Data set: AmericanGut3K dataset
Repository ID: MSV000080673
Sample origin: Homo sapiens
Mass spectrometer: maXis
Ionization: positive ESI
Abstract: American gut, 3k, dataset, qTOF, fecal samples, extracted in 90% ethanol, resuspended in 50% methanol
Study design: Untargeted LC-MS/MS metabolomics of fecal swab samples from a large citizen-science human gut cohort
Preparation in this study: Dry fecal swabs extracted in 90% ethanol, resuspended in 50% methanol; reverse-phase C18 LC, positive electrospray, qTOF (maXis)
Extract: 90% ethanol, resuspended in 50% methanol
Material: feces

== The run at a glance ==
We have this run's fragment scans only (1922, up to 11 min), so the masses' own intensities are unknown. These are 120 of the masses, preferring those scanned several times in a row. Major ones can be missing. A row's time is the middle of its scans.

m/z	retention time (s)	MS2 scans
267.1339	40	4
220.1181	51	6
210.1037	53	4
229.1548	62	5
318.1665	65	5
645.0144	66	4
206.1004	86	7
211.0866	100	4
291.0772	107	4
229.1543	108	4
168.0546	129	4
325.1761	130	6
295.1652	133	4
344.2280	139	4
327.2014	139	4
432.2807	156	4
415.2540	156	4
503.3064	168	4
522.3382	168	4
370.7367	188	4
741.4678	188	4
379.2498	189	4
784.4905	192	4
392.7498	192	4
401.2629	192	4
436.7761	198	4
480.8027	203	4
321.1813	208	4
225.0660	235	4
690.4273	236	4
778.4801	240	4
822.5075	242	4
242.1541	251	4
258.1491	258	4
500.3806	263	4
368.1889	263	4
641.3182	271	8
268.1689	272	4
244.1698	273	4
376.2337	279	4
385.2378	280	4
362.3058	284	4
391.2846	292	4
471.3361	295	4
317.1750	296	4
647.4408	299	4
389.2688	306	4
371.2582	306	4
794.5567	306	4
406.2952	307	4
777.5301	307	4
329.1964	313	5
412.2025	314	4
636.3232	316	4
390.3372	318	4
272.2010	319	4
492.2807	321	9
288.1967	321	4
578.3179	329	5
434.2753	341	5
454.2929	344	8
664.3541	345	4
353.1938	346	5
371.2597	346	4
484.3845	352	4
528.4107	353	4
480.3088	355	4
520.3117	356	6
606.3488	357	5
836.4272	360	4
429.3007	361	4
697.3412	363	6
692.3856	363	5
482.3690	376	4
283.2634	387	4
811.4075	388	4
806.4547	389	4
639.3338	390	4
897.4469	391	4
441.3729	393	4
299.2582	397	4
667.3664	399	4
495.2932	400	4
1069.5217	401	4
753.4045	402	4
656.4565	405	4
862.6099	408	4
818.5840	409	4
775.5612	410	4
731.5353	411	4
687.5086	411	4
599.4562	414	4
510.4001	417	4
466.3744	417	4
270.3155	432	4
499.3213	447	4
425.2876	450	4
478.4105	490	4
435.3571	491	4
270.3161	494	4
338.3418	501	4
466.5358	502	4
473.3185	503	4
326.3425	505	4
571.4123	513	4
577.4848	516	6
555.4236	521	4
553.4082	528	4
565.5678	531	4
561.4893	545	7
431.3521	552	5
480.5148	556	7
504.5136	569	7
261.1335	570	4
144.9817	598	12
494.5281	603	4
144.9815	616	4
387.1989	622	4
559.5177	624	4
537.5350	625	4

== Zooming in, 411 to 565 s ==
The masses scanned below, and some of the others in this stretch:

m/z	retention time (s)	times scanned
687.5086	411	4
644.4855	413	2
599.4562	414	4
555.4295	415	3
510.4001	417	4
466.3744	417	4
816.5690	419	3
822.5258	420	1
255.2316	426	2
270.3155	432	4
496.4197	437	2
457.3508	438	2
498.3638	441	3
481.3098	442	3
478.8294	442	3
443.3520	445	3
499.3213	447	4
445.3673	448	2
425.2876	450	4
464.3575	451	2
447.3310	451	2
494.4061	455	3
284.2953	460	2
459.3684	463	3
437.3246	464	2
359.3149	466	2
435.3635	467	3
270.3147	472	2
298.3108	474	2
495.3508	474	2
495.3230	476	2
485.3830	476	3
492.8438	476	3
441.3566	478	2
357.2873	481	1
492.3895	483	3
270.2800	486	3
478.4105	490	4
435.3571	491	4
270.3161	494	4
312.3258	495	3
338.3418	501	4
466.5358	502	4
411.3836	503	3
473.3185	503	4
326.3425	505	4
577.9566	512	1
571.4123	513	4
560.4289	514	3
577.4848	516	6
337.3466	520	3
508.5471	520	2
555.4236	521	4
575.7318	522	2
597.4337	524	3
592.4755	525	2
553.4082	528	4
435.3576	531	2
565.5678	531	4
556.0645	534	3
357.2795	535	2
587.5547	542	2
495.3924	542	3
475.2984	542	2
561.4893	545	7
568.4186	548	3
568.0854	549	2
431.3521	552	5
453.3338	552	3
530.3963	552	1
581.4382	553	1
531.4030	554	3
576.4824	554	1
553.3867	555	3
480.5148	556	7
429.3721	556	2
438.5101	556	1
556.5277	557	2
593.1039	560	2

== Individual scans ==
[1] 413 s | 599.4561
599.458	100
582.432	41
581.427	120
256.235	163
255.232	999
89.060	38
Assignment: Tentative composition C31H65O10+. The selected precursor is its M+2 isotope peak.

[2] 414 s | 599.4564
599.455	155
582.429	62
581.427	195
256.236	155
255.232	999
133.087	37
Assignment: Tentative composition C31H65O10+. The selected precursor is its M+2 isotope peak.

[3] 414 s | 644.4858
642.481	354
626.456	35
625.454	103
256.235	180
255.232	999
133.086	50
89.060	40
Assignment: Tentative composition C34H71KNO7+. This ion alone may not settle the call.
Assigned peaks:
255.232 C16H31O2+

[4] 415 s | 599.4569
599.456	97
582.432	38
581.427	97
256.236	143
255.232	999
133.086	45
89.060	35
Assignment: Tentative composition C31H65O10+. The selected precursor is its M+2 isotope peak.

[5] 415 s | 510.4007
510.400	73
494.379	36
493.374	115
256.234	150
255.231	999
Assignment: [M+NH4]+ of C26H52O8; a weak lead is CCCCCCCCCCCCCC(=O)OCCOCCOCCOCCOCCOCCO or something close to it. Likely class: Fatty Acyls.
Assigned peaks:
255.231 C16H31O2+
493.374 C26H53O8+ (NH3 lost)
510.400 C26H56NO8+ precursor

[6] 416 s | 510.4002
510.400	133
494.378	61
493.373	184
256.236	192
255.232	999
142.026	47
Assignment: [M+NH4]+ of C26H52O8; a weak lead is CCCCCCCCCCCCCC(=O)OCCOCCOCCOCCOCCOCCO or something close to it. Likely class: Fatty Acyls.
Assigned peaks:
255.232 C16H31O2+
493.373 C26H53O8+ (NH3 lost)
510.400 C26H56NO8+ precursor

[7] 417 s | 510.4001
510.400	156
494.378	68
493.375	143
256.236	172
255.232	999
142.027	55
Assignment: [M+NH4]+ of C26H52O8; a weak lead is CCCCCCCCCCCCCC(=O)OCCOCCOCCOCCOCCOCCO or something close to it. Likely class: Fatty Acyls.
Assigned peaks:
255.232 C16H31O2+
493.375 C26H53O8+ (NH3 lost)
510.400 C26H56NO8+ precursor

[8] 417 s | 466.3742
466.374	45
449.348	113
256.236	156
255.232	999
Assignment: [M+NH4]+ of C24H48O7; a weak lead is CCCCCCCCCCCCCC(=O)OCCOCCOCCOCCOCCO or something close to it. Likely class: Fatty Acyls.
Assigned peaks:
255.232 C16H31O2+
449.348 C24H49O7+ (NH3 lost)
466.374 C24H52NO7+ precursor

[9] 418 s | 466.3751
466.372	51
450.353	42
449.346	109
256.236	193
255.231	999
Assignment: [M+NH4]+ of C24H48O7; a weak lead is CCCCCCCCCCCCCC(=O)OCCOCCOCCOCCOCCO or something close to it. Likely class: Fatty Acyls.
Assigned peaks:
255.231 C16H31O2+
449.346 C24H49O7+ (NH3 lost)
466.372 C24H52NO7+ precursor

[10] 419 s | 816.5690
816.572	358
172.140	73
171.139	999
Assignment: [M+NH4]+ of C40H78O15; a weak lead is CCCCCCCC(=O)OCCOCCOCCOCCOCCOCCOCCOCCOCCOCCOCCOCCOC(=O)CCCCCCC or something close to it. This scan alone may not settle the call.
Assigned peaks:
171.139 C10H19O2+
816.572 C40H82NO15+ precursor
Structure candidates for C40H78O15 [M+NH4]+, most likely first:
CCCCCCCC(=O)OCCOCCOCCOCCOCCOCCOCCOCCOCCOCCOCCOCCOC(=O)CCCCCCC (39%)
CCCCCCCCCC(=O)OCCOCCOCCOCCOCCOCCOCCOCCOCCOCCOCCOCCOC(=O)CCCCC (10%)
CCCCC(CC)C(=O)OCCOCCOCCOCCOCCOCCOCCOCCOCCOCCOCCOCCOC(=O)C(CC)CCCC (10%)
CCCCCCCC(=O)OCCOCCOCCOCCOCCOCCOCCOCCOCCOCCOCCOCCOC(=O)C(CC)CCCC (8%)
other (33%)

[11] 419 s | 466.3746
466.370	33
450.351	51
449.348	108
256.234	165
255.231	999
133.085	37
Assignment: [M+NH4]+ of C24H48O7; a weak lead is CCCCCCCCCCCCCC(=O)OCCOCCOCCOCCOCCO or something close to it. Likely class: Fatty Acyls.
Assigned peaks:
255.231 C16H31O2+
449.348 C24H49O7+ (NH3 lost)
466.370 C24H52NO7+ precursor

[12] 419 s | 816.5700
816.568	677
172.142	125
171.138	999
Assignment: [M+NH4]+ of C40H78O15; a weak lead is CCCCCCCC(=O)OCCOCCOCCOCCOCCOCCOCCOCCOCCOCCOCCOCCOC(=O)CCCCCCC or something close to it. This scan alone may not settle the call.
Assigned peaks:
171.138 C10H19O2+
816.568 C40H82NO15+ precursor
Structure candidates for C40H78O15 [M+NH4]+, most likely first:
CCCCCCCC(=O)OCCOCCOCCOCCOCCOCCOCCOCCOCCOCCOCCOCCOC(=O)CCCCCCC (35%)
CCCCCCCCCC(=O)OCCOCCOCCOCCOCCOCCOCCOCCOCCOCCOCCOCCOC(=O)CCCCC (9%)
CCCCC(CC)C(=O)OCCOCCOCCOCCOCCOCCOCCOCCOCCOCCOCCOCCOC(=O)C(CC)CCCC (9%)
CCCCCCCC(=O)OCCOCCOCCOCCOCCOCCOCCOCCOCCOCCOCCOCCOC(=O)C(CC)CCCC (7%)
other (40%)

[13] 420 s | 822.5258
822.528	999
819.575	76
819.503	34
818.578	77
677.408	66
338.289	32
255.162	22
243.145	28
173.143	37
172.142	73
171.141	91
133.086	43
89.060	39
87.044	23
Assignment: Tentative composition C40H78NaO15+. The selected precursor is its M+1 isotope peak.

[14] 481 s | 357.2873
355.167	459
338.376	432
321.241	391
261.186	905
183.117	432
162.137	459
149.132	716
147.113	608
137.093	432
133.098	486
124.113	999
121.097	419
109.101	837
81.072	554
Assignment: Fragments with one fitting formula: 149.132 C11H17+, 109.101 C8H13+. No confident formula. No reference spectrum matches.

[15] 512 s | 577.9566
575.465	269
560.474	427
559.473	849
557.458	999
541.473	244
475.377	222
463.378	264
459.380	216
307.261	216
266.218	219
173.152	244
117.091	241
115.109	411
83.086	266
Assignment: Fragments with one fitting formula: 117.091 C6H13O2+. No confident formula. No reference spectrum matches.

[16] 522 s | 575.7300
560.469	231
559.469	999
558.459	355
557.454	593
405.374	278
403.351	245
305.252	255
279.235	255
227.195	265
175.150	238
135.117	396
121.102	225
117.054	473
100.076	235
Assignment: Fragments with one fitting formula: 135.117 C10H15+, 117.054 C5H9O3+. No confident formula. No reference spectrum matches.

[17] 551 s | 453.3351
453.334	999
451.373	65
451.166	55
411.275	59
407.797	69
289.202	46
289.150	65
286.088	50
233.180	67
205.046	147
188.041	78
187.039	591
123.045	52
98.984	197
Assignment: Composition C30H45O3+; not identified further. This scan alone may not settle the call.

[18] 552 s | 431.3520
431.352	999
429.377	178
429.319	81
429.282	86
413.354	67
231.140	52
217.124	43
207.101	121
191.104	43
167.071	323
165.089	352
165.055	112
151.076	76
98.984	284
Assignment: Tentative composition C28H47O3+. This scan alone may not settle the call.

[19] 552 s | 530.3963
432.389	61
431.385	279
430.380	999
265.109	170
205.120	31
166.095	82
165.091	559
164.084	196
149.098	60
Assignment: Tentative composition C34H53NNaO2+. This ion alone may not settle the call.
Assigned peaks:
164.084 C10H12O2+•
165.091 C10H13O2+

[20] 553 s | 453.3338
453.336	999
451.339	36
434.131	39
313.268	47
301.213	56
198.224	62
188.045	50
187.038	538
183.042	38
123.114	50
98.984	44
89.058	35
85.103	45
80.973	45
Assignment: Composition C30H45O3+; not identified further. This scan alone may not settle the call.
Assigned peaks:
187.038 C11H7O3+
453.336 C30H45O3+ precursor

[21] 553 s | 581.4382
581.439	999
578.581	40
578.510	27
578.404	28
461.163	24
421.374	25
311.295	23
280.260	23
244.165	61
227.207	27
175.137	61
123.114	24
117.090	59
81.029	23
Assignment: Tentative composition C32H62NaO7+. This scan alone may not settle the call.

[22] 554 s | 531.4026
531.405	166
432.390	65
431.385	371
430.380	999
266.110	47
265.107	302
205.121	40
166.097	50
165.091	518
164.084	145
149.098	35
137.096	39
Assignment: vitamin e succinate, Cc1c(C)c2c(c(C)c1OC(=O)CCC(=O)O)CCC(C)(CCCC(C)CCCC(C)CCCC(C)C)O2 or a close isomer (C33H54O5, [M+H]+).
Assigned peaks:
164.084 C10H12O2+•
165.091 C10H13O2+
265.107 C14H17O5+
430.380 C29H50O2+•
531.405 C33H55O5+ precursor

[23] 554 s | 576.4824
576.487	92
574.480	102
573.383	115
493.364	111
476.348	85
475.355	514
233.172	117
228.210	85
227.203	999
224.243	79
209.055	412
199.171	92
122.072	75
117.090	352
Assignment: Tentative composition C32H66NO7+. This scan alone may not settle the call.

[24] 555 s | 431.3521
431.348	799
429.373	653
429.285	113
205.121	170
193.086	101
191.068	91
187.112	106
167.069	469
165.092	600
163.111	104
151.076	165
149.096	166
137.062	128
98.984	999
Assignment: Composition C28H47O3+; not identified further. This scan alone may not settle the call.

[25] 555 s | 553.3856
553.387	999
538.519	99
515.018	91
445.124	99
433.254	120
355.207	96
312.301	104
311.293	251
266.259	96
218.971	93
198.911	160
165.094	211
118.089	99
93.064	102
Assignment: Comes out with scan 22, and together they fit one molecule, C33H54O5, as [M+H]+ there and [M+Na]+ here. So this ion is probably C33H54NaO5+.

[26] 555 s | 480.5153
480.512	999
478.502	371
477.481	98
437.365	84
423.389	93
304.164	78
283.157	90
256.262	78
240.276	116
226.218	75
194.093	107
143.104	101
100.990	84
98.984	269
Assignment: Tentative composition C32H66NO+. This scan alone may not settle the call.

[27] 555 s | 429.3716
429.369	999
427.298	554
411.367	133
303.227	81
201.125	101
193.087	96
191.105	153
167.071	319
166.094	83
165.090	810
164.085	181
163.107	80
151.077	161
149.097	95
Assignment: Composition C29H49O2+; not identified further.

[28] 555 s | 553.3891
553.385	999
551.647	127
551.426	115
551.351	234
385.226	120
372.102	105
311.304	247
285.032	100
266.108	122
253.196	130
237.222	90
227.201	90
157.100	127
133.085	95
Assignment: Appears at about the same time as scan 22, and together they fit one molecule, C33H54O5, as [M+H]+ there and [M+Na]+ here. The ion is then C33H54NaO5+.

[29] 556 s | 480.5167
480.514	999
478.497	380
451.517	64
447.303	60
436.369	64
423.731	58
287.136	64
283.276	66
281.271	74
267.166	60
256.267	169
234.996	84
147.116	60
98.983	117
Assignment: Tentative composition C32H66NO+. This scan alone may not settle the call.

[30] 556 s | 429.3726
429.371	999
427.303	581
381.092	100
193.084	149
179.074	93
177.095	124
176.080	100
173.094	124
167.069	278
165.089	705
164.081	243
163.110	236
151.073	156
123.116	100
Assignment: Tentative composition C29H49O2+. Some main peaks are unassigned, so the spectrum may be mixed.

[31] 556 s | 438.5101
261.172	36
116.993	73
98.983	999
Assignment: Likely inorganic or metal-containing ion.

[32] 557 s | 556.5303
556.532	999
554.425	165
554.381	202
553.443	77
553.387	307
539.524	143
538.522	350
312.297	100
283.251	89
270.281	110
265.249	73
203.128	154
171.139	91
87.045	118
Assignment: Tentative composition C34H70NO4+.

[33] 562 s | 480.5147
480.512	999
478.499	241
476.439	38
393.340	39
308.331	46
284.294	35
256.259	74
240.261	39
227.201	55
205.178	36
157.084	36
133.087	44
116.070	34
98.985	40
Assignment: Tentative composition C32H66NO+.

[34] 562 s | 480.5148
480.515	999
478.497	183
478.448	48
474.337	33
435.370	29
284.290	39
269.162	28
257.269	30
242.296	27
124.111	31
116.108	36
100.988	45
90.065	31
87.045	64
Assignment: Tentative composition C32H66NO+.

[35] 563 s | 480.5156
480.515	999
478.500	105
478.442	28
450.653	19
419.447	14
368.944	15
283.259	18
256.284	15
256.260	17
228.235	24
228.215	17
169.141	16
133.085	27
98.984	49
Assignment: Tentative composition C32H66NO+. This scan alone may not settle the call.

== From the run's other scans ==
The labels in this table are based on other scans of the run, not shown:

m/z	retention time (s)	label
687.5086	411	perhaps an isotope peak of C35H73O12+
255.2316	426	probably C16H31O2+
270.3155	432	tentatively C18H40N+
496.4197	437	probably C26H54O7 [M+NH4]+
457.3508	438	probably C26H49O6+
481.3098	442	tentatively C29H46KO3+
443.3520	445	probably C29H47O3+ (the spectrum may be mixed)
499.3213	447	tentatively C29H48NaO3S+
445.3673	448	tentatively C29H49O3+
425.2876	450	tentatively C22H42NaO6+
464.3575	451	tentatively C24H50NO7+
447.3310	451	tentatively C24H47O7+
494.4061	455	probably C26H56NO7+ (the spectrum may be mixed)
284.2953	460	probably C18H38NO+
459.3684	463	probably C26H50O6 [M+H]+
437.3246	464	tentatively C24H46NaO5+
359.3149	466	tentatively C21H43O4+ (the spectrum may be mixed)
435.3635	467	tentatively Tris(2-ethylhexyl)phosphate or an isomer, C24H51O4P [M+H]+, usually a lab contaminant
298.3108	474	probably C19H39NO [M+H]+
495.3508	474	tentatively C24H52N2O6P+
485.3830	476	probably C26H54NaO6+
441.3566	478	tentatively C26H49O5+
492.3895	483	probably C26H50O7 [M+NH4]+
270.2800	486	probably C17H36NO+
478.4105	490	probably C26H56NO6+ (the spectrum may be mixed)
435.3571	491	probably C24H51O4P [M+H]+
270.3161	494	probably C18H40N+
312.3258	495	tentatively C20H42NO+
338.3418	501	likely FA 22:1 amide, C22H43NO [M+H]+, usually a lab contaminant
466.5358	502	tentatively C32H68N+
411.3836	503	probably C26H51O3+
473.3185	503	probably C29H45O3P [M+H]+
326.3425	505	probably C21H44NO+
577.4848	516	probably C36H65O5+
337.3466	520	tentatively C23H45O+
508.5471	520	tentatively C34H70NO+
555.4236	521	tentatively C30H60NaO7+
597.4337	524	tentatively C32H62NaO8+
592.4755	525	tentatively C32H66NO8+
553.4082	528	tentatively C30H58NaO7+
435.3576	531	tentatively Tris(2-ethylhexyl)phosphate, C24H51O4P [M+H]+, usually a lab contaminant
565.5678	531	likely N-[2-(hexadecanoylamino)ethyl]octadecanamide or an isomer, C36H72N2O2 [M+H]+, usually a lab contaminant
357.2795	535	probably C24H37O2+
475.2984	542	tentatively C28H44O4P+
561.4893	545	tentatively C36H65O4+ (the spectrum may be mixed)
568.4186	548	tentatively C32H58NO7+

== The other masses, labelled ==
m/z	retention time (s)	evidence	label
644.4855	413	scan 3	tentatively C34H71KNO7+
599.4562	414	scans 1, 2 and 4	perhaps an isotope peak of C31H65O10+
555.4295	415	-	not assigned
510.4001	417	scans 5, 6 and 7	tentatively CCCCCCCCCCCCCC(=O)OCCOCCOCCOCCOCCOCCO or an isomer, C26H52O8 [M+NH4]+, usually a lab contaminant
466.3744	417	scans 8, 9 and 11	tentatively CCCCCCCCCCCCCC(=O)OCCOCCOCCOCCOCCO or an isomer, C24H48O7 [M+NH4]+, usually a lab contaminant
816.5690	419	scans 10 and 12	tentatively CCCCCCCC(=O)OCCOCCOCCOCCOCCOCCOCCOCCOCCOCCOCCOCCOC(=O)CCCCCCC or an isomer, C40H78O15 [M+NH4]+, usually a lab contaminant
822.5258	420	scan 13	perhaps an isotope peak of C40H78NaO15+
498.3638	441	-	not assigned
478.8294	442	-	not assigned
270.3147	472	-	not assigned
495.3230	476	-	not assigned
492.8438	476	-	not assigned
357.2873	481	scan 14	not assigned
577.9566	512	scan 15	not assigned
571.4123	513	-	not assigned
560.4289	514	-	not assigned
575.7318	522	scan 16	not assigned
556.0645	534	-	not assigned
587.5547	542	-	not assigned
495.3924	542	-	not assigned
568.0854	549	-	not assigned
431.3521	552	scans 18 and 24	tentatively C28H47O3+
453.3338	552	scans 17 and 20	probably C30H45O3+
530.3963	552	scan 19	tentatively C34H53NNaO2+
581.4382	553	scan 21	tentatively C32H62NaO7+
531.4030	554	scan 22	vitamin e succinate or an isomer, C33H54O5 [M+H]+
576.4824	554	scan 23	tentatively C32H66NO7+
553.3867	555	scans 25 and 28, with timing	probably [M+Na]+ of the molecule that gives 531.4030 (vitamin e succinate or an isomer)
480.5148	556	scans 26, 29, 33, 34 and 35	tentatively C32H66NO+
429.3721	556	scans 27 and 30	probably C29H49O2+
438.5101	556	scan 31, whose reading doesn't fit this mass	not assigned
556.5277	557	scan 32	tentatively C34H70NO4+
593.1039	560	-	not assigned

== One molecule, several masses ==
- At 554 s, 2 masses probably come from one molecule, vitamin e succinate or an isomer (C33H54O5): 531.4030 [M+H]+ and 553.3867 [M+Na]+.